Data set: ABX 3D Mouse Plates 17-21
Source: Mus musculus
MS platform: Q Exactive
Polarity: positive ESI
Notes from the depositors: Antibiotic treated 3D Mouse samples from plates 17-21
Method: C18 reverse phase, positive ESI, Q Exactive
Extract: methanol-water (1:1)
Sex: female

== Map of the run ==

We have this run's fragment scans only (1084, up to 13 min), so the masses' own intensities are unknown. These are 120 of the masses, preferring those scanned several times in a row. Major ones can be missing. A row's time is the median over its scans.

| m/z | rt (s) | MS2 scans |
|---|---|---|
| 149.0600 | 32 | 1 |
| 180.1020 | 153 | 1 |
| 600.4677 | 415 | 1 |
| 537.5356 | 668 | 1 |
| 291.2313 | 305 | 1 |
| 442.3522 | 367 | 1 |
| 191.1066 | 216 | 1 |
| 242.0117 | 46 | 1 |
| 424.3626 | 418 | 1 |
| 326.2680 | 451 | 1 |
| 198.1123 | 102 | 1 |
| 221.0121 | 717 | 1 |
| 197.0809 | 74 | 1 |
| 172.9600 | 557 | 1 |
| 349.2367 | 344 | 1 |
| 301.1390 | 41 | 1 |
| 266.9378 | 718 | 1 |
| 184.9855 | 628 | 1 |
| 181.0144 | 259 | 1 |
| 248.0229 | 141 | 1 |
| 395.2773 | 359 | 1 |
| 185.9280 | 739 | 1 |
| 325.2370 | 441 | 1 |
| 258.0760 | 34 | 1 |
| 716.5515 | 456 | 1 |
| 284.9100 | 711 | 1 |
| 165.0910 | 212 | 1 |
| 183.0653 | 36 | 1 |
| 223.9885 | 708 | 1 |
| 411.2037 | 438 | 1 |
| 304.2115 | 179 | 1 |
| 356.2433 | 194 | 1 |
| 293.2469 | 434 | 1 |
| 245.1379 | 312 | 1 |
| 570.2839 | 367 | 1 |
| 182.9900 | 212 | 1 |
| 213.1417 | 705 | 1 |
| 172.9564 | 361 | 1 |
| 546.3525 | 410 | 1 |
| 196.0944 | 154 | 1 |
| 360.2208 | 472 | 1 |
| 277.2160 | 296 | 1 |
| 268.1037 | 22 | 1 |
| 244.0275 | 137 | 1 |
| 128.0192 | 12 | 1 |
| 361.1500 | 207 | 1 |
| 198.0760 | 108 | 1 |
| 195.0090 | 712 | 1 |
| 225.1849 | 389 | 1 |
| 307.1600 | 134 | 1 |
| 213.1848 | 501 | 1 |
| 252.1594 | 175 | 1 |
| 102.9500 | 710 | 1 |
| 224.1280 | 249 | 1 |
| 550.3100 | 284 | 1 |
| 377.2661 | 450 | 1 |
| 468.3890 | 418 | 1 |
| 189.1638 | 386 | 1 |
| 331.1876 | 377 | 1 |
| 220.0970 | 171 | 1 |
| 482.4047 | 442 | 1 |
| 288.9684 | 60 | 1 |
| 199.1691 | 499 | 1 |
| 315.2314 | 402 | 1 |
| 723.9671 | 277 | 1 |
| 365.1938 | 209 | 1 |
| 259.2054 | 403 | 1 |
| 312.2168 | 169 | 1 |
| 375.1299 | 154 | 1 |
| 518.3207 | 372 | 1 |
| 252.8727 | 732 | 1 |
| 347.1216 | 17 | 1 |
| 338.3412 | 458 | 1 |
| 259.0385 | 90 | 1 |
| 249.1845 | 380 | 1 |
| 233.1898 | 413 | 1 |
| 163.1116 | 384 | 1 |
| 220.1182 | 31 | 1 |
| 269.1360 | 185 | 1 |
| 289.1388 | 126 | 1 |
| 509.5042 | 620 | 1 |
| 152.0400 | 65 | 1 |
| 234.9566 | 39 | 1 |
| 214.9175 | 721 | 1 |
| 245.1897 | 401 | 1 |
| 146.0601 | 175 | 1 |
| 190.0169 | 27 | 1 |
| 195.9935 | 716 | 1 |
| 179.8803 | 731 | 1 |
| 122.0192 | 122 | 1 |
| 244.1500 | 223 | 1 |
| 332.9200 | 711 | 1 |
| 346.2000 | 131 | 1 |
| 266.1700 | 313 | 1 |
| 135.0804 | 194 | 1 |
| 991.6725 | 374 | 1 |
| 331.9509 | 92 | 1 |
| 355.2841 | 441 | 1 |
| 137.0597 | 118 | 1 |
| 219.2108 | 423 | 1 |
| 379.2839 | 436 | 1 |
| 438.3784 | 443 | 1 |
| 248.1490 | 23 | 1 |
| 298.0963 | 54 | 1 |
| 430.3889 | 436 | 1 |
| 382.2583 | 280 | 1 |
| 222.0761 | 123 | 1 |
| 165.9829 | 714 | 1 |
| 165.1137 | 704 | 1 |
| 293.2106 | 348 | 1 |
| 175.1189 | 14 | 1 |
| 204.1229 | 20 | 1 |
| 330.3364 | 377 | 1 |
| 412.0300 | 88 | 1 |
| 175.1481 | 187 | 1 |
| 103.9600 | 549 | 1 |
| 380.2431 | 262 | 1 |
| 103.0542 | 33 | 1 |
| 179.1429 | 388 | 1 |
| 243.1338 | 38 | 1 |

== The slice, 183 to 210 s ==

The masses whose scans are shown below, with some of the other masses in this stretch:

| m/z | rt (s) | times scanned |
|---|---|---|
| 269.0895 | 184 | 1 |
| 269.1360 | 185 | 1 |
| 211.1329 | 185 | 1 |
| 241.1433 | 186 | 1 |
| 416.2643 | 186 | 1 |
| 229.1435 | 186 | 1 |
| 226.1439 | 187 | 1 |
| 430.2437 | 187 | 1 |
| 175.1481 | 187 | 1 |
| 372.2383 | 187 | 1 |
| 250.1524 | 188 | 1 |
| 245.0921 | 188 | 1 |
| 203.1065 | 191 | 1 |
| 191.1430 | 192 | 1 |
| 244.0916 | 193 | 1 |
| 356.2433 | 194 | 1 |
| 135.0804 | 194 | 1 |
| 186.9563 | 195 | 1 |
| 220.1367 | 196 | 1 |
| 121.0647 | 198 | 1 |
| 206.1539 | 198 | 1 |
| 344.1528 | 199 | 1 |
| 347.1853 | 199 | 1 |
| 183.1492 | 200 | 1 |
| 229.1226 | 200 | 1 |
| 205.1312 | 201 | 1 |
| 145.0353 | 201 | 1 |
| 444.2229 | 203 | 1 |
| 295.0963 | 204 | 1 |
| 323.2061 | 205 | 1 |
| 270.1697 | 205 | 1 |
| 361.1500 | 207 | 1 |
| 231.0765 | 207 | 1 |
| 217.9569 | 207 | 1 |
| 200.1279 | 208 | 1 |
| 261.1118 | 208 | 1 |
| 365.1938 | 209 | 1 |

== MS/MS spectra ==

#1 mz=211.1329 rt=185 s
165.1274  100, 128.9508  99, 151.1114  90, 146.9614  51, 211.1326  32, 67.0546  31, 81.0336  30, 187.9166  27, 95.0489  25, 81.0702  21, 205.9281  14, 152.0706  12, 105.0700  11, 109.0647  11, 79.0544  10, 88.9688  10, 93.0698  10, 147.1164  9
Composition C12H19O3+; not identified further. Estimated probability 0.99.
Peak formulas, by exact mass: 211.1326 = C12H19O3+ (precursor) | 165.1274 = C11H17O+ | 151.1114 = C10H15O+ | 147.1164 = C11H15+ | 109.0647 = C7H9O+ | 105.0700 = C8H9+ | 95.0489 = C6H7O+ | 93.0698 = C7H9+ | 81.0702 = C6H9+ | 81.0336 = C5H5O+ | 79.0544 = C6H7+ | 67.0546 = C5H7+

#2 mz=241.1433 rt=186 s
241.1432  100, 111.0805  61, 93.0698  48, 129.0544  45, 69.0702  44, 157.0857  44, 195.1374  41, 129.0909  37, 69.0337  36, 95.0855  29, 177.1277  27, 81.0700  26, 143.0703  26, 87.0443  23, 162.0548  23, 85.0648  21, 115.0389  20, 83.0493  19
C13H21O4+; most likely C13H20O4 as [M+H]+. No structure assigned. Estimated probability 0.89.
Peak formulas, by exact mass: 241.1432 = C13H21O4+ (precursor) | 195.1374 = C12H19O2+ | 177.1277 = C12H17O+ | 157.0857 = C8H13O3+ | 143.0703 = C7H11O3+ | 129.0909 = C7H13O2+ | 129.0544 = C6H9O3+ | 115.0389 = C5H7O3+ | 111.0805 = C7H11O+ | 95.0855 = C7H11+ | 93.0698 = C7H9+ | 87.0443 = C4H7O2+ | 85.0648 = C5H9O+ | 83.0493 = C5H7O+ | 81.0700 = C6H9+ | 69.0702 = C5H9+ | 69.0337 = C4H5O+

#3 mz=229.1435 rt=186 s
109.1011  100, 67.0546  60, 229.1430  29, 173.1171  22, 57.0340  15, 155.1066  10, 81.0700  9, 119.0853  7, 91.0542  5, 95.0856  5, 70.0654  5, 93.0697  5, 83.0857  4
C12H21O4+; most likely C12H20O4 as [M+H]+. No structure assigned. Estimated probability 0.98.
Peak formulas, by exact mass: 229.1430 = C12H21O4+ (precursor) | 173.1171 = C9H17O3+ | 155.1066 = C9H15O2+ | 119.0853 = C9H11+ | 109.1011 = C8H13+ | 95.0856 = C7H11+ | 93.0697 = C7H9+ | 91.0542 = C7H7+ | 83.0857 = C6H11+ | 81.0700 = C6H9+ | 67.0546 = C5H7+ | 57.0340 = C3H5O+

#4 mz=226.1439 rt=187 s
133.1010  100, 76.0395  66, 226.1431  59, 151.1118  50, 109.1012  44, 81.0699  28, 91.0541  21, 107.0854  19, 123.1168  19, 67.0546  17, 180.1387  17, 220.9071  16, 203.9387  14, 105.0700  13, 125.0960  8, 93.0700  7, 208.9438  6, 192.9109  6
Composition C12H20NO3+; not identified further. Estimated probability 1.00. Class: Carboxylic acids and derivatives.
Peak formulas, by exact mass: 226.1431 = C12H20NO3+ (precursor) | 180.1387 = C11H18NO+ | 151.1118 = C10H15O+ | 133.1010 = C10H13+ | 125.0960 = C8H13O+ | 123.1168 = C9H15+ | 109.1012 = C8H13+ | 107.0854 = C8H11+ | 105.0700 = C8H9+ | 93.0700 = C7H9+ | 91.0541 = C7H7+ | 81.0699 = C6H9+ | 76.0395 = C2H6NO2+ | 67.0546 = C5H7+

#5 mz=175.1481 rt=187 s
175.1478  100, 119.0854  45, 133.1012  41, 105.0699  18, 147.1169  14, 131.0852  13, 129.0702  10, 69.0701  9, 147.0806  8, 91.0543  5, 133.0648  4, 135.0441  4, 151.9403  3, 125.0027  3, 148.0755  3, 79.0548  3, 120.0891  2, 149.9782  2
Composition C13H19+; not identified further. This scan alone may not settle the call. Estimated probability 0.97.
Structure candidates for C13H20O [M+H-H2O]+, most likely first: 11% 2,5,5-trimethyl-1,3,6,7-tetrahydronaphthalen-2-ol, CC1(O)CC=C2C(=CCCC2(C)C)C1 | 3% CC1=CC2=CC(O)CC(C)(C)C2CC1 (in silico) | 86% other
Peak formulas, by exact mass: 175.1478 = C13H19+ (precursor) | 147.1169 = C11H15+ | 133.1012 = C10H13+ | 131.0852 = C10H11+ | 119.0854 = C9H11+ | 105.0699 = C8H9+ | 91.0543 = C7H7+ | 79.0548 = C6H7+ | 69.0701 = C5H9+

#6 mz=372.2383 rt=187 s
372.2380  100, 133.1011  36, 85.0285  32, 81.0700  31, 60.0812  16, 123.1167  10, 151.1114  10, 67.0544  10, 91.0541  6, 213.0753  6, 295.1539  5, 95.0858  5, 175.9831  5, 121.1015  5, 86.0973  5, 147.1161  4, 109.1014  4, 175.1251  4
Level 3: CAR 12:2;O2 | C19H33NO6 | [M+H]+.
Peak formulas, by exact mass: 372.2380 = C19H34NO6+ (precursor) | 295.1539 = C16H23O5+ | 213.0753 = C10H13O5+ | 151.1114 = C10H15O+ | 147.1161 = C11H15+ | 133.1011 = C10H13+ | 123.1167 = C9H15+ | 121.1015 = C9H13+ | 109.1014 = C8H13+ | 95.0858 = C7H11+ | 91.0541 = C7H7+ | 86.0973 = C5H12N+ | 85.0285 = C4H5O2+ | 81.0700 = C6H9+ | 67.0544 = C5H7+ | 60.0812 = C3H10N+

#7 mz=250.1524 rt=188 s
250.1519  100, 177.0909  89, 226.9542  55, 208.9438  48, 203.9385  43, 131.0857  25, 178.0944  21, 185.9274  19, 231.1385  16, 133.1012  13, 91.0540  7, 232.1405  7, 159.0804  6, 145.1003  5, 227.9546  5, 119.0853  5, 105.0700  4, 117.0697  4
Unknown.

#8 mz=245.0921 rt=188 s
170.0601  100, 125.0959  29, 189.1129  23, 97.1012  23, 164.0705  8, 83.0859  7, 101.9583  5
Tentative composition C13H13N2O3+. Estimated probability 0.50.
Structure candidates for C13H12N2O3 [M+H]+, most likely first: 38% Indolyl-3-acryloylglycine, O=C(O)CNC(=O)C=Cc1c[nH]c2ccccc12 | 62% other
Peak formulas, by exact mass: 170.0601 = C11H8NO+ | 164.0705 = C9H10NO2+

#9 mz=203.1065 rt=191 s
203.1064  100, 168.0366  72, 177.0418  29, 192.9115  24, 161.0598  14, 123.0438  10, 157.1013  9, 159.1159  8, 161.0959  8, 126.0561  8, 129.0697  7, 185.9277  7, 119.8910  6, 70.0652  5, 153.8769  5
Tentative composition C13H15O2+. May be an in-source fragment.

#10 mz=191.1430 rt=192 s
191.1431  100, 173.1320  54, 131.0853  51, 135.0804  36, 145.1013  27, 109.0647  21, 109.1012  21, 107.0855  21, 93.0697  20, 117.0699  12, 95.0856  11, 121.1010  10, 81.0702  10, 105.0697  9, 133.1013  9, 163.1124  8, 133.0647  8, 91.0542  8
Composition C13H19O+; not identified further. Estimated probability 1.00.
Peak formulas, by exact mass: 191.1431 = C13H19O+ (precursor) | 173.1320 = C13H17+ | 163.1124 = C11H15O+ | 145.1013 = C11H13+ | 135.0804 = C9H11O+ | 133.1013 = C10H13+ | 133.0647 = C9H9O+ | 131.0853 = C10H11+ | 121.1010 = C9H13+ | 117.0699 = C9H9+ | 109.1012 = C8H13+ | 109.0647 = C7H9O+ | 107.0855 = C8H11+ | 105.0697 = C8H9+ | 95.0856 = C7H11+ | 93.0697 = C7H9+ | 91.0542 = C7H7+ | 81.0702 = C6H9+

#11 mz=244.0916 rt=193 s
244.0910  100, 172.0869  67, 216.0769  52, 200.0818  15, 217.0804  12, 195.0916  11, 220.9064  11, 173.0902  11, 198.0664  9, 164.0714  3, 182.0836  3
[M+H]+ of C12H10N4O2; best candidate, uncertain: lumichrome, Cc1cc2nc3[nH]c(=O)[nH]c(=O)c3nc2cc1C. Estimated probability 0.68. Class: Pteridines and derivatives. The selected precursor is its M+1 isotope peak.

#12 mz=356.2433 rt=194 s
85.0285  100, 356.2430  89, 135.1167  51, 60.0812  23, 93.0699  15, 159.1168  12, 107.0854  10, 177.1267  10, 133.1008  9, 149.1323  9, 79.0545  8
Fragments are those of a acylcarnitine. Mass fits CAR 12:2;O, C19H33NO5, as [M+H]+.
Peak formulas, by exact mass: 356.2430 = C19H34NO5+ (precursor) | 177.1267 = C12H17O+ | 159.1168 = C12H15+ | 149.1323 = C11H17+ | 135.1167 = C10H15+ | 133.1008 = C10H13+ | 107.0854 = C8H11+ | 93.0699 = C7H9+ | 85.0285 = C4H5O2+ | 79.0545 = C6H7+ | 60.0812 = C3H10N+

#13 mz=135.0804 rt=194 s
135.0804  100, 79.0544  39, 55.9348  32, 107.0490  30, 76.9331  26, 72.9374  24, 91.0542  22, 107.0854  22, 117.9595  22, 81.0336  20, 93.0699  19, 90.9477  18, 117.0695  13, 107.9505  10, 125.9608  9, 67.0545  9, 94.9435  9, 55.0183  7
Composition C9H11O+; not identified further. Estimated probability 1.00.
Peak formulas, by exact mass: 135.0804 = C9H11O+ (precursor) | 117.0695 = C9H9+ | 107.0854 = C8H11+ | 107.0490 = C7H7O+ | 93.0699 = C7H9+ | 91.0542 = C7H7+ | 81.0336 = C5H5O+ | 79.0544 = C6H7+ | 67.0545 = C5H7+ | 55.0183 = C3H3O+

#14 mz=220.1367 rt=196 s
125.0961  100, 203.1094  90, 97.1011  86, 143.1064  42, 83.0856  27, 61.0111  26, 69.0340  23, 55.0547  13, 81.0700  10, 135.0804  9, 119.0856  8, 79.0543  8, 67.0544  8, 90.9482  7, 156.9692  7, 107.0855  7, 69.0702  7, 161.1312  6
Composition C10H22NO2S+; not identified further. Estimated probability 0.96. Class: Lactones.
Peak formulas, by exact mass: 203.1094 = C10H19O2S+ | 143.1064 = C8H15O2+ | 125.0961 = C8H13O+ | 119.0856 = C9H11+ | 107.0855 = C8H11+ | 97.1011 = C7H13+ | 83.0856 = C6H11+ | 81.0700 = C6H9+ | 79.0543 = C6H7+ | 69.0702 = C5H9+ | 69.0340 = C4H5O+ | 67.0544 = C5H7+ | 61.0111 = C2H5S+ | 55.0547 = C4H7+

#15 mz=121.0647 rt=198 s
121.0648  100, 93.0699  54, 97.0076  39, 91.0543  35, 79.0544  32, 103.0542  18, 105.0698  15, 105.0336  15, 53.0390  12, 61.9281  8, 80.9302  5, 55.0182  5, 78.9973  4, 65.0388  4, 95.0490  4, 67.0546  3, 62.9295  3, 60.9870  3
Composition C8H9O+; not identified further. Estimated probability 0.99.
Peak formulas, by exact mass: 121.0648 = C8H9O+ (precursor) | 105.0336 = C7H5O+ | 103.0542 = C8H7+ | 95.0490 = C6H7O+ | 93.0699 = C7H9+ | 91.0543 = C7H7+ | 79.0544 = C6H7+ | 67.0546 = C5H7+ | 65.0388 = C5H5+ | 55.0182 = C3H3O+ | 53.0390 = C4H5+

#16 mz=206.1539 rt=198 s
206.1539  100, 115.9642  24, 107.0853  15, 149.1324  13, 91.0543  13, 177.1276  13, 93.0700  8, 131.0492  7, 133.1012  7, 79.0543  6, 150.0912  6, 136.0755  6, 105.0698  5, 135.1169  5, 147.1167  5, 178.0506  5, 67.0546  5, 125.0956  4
Composition C13H20NO+; not identified further. Estimated probability 0.98.
Peak formulas, by exact mass: 206.1539 = C13H20NO+ (precursor) | 177.1276 = C12H17O+ | 150.0912 = C9H12NO+ | 149.1324 = C11H17+ | 147.1167 = C11H15+ | 136.0755 = C8H10NO+ | 135.1169 = C10H15+ | 133.1012 = C10H13+ | 125.0956 = C8H13O+ | 107.0853 = C8H11+ | 105.0698 = C8H9+ | 93.0700 = C7H9+ | 91.0543 = C7H7+ | 79.0543 = C6H7+ | 67.0546 = C5H7+

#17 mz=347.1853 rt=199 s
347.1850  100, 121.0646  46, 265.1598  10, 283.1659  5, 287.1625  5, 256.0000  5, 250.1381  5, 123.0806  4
Composition C20H27O5+; not identified further. Estimated probability 0.96.
Structure candidates for C20H26O5 [M+H]+, most likely first: 11% COC(=O)C1C(C)C2CC1C(C(=O)OCc1ccc(OC)cc1)C2C | 3% COc1ccc(COCCCC2(C)OCC3C(C)=CC(=O)C32O)cc1 | 86% other
Peak formulas, by exact mass: 347.1850 = C20H27O5+ (precursor) | 123.0806 = C8H11O+ | 121.0646 = C8H9O+

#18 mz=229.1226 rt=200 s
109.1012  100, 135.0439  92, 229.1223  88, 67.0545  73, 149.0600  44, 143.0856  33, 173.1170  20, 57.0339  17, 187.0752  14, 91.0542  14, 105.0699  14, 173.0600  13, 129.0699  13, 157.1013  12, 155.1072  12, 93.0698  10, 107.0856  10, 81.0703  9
Composition C15H17O2+; not identified further. Estimated probability 1.00.
Peak formulas, by exact mass: 229.1223 = C15H17O2+ (precursor) | 187.0752 = C12H11O2+ | 173.0600 = C11H9O2+ | 157.1013 = C12H13+ | 149.0600 = C9H9O2+ | 143.0856 = C11H11+ | 135.0439 = C8H7O2+ | 129.0699 = C10H9+ | 109.1012 = C8H13+ | 107.0856 = C8H11+ | 105.0699 = C8H9+ | 93.0698 = C7H9+ | 91.0542 = C7H7+ | 81.0703 = C6H9+ | 67.0545 = C5H7+ | 57.0339 = C3H5O+

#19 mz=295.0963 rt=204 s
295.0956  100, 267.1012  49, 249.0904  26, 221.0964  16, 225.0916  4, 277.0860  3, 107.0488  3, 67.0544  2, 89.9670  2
Composition C18H15O4+; not identified further. Estimated probability 1.00.
Peak formulas, by exact mass: 295.0956 = C18H15O4+ (precursor) | 277.0860 = C18H13O3+ | 267.1012 = C17H15O3+ | 249.0904 = C17H13O2+ | 225.0916 = C15H13O2+ | 221.0964 = C16H13O+ | 107.0488 = C7H7O+ | 67.0544 = C5H7+

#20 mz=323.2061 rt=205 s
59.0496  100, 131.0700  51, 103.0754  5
C15H31O7+; most likely C15H30O7 as [M+H]+. No structure assigned. Estimated probability 0.99. Class: Organooxygen compounds.
Structure candidates for C15H30O7 [M+H]+, most likely first: 16% CC(O)COC(C)COC(C)COC(C)COC(C)C(=O)O (in silico) | 3% CC(O)COC(C)COC(C)COC(C)COCCC(=O)O | 81% other
Peak formulas, by exact mass: 131.0700 = C6H11O3+ | 103.0754 = C5H11O2+ | 59.0496 = C3H7O+

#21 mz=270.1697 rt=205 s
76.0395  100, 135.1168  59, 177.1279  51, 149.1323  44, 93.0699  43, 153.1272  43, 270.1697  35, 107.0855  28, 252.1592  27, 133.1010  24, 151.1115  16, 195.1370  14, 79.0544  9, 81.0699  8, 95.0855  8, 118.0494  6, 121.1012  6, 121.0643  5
C14H24NO4+; most likely C14H23NO4 as [M+H]+. No structure assigned. Estimated probability 0.71. Class: Carboxylic acids and derivatives.
Structure candidates for C14H23NO4 [M+H]+, most likely first: 12% CCCCCC1C(=O)CCC1CC(=O)NCC(=O)O (in silico) | 88% other
Peak formulas, by exact mass: 270.1697 = C14H24NO4+ (precursor) | 252.1592 = C14H22NO3+ | 195.1370 = C12H19O2+ | 177.1279 = C12H17O+ | 153.1272 = C10H17O+ | 151.1115 = C10H15O+ | 149.1323 = C11H17+ | 135.1168 = C10H15+ | 133.1010 = C10H13+ | 121.1012 = C9H13+ | 121.0643 = C8H9O+ | 118.0494 = C4H8NO3+ | 107.0855 = C8H11+ | 95.0855 = C7H11+ | 93.0699 = C7H9+ | 81.0699 = C6H9+ | 79.0544 = C6H7+ | 76.0395 = C2H6NO2+

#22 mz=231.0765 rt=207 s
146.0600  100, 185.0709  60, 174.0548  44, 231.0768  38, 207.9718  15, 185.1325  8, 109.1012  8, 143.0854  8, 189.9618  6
C12H11N2O3+; most likely C12H10N2O3 as [M+H]+. No structure assigned. Estimated probability 0.95. Class: Carboxylic acids and derivatives.
Structure candidates for C12H10N2O3 [M+H]+, most likely first: 45% 2-(quinoline-2-carbonylamino)acetic acid, O=C(O)CNC(=O)c1ccc2ccccc2n1 | 8% 2-(isoquinoline-1-carbonylamino)acetic acid, O=C(O)CNC(=O)c1nccc2ccccc12 (in silico) | 47% other
Peak formulas, by exact mass: 231.0768 = C12H11N2O3+ (precursor) | 185.0709 = C11H9N2O+ | 174.0548 = C10H8NO2+ | 146.0600 = C9H8NO+ | 143.0854 = C11H11+

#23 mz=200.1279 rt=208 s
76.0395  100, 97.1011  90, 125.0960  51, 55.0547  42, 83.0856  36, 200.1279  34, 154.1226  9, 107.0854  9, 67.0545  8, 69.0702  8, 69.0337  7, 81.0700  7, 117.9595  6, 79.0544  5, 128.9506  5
Composition C10H18NO3+; not identified further. Estimated probability 1.00. Class: Carboxylic acids and derivatives.
Peak formulas, by exact mass: 200.1279 = C10H18NO3+ (precursor) | 154.1226 = C9H16NO+ | 125.0960 = C8H13O+ | 107.0854 = C8H11+ | 97.1011 = C7H13+ | 83.0856 = C6H11+ | 81.0700 = C6H9+ | 79.0544 = C6H7+ | 76.0395 = C2H6NO2+ | 69.0702 = C5H9+ | 69.0337 = C4H5O+ | 67.0545 = C5H7+ | 55.0547 = C4H7+

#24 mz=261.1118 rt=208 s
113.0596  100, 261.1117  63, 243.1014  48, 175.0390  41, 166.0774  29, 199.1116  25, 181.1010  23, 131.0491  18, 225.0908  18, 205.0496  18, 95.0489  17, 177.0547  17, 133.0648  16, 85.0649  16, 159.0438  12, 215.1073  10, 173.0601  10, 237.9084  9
Composition C15H17O4+; not identified further. Estimated probability 1.00.
Peak formulas, by exact mass: 261.1117 = C15H17O4+ (precursor) | 243.1014 = C15H15O3+ | 225.0908 = C15H13O2+ | 215.1073 = C14H15O2+ | 205.0496 = C11H9O4+ | 199.1116 = C14H15O+ | 181.1010 = C14H13+ | 177.0547 = C10H9O3+ | 175.0390 = C10H7O3+ | 173.0601 = C11H9O2+ | 166.0774 = C13H10+• | 159.0438 = C10H7O2+ | 133.0648 = C9H9O+ | 131.0491 = C9H7O+ | 113.0596 = C6H9O2+ | 95.0489 = C6H7O+ | 85.0649 = C5H9O+

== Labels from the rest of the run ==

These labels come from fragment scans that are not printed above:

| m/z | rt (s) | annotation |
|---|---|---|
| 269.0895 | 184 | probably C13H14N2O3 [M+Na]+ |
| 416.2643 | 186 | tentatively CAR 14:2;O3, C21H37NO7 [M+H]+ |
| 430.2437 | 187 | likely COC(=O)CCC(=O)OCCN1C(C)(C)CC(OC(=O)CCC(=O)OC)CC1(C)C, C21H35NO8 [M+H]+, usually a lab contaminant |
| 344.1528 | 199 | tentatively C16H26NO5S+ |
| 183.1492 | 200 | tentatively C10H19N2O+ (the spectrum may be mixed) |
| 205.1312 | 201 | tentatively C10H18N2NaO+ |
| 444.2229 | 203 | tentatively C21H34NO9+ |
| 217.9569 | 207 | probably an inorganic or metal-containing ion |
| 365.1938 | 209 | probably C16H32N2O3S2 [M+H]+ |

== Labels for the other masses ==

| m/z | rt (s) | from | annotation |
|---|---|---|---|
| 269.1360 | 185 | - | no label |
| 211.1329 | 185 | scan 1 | C12H19O3+ |
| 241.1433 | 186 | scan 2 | probably C13H20O4 [M+H]+ |
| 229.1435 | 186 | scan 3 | probably C12H20O4 [M+H]+ |
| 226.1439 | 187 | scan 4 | C12H20NO3+ |
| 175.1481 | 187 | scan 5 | probably C13H19+ |
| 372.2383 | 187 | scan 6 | CAR 12:2;O2, C19H33NO6 [M+H]+ |
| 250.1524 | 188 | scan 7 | no label |
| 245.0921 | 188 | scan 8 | tentatively C13H13N2O3+ |
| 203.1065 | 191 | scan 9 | tentatively C13H15O2+ |
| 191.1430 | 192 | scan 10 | C13H19O+ |
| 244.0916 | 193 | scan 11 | perhaps an isotope peak of C12H11N4O2+ |
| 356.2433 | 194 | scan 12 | CAR 12:2;O, C19H33NO5 [M+H]+ |
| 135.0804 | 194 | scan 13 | C9H11O+ |
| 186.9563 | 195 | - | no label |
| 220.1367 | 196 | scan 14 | C10H22NO2S+ |
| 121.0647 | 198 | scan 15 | C8H9O+ |
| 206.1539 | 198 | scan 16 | C13H20NO+ |
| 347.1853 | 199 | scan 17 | C20H27O5+ |
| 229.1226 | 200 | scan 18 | C15H17O2+ |
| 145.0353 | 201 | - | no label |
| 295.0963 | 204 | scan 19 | C18H15O4+ |
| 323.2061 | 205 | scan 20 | probably C15H30O7 [M+H]+ |
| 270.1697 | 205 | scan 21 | probably C14H23NO4 [M+H]+ |
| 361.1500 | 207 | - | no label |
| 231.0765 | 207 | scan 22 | probably C12H10N2O3 [M+H]+ |
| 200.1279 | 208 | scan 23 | C10H18NO3+ |
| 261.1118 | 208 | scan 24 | C15H17O4+ |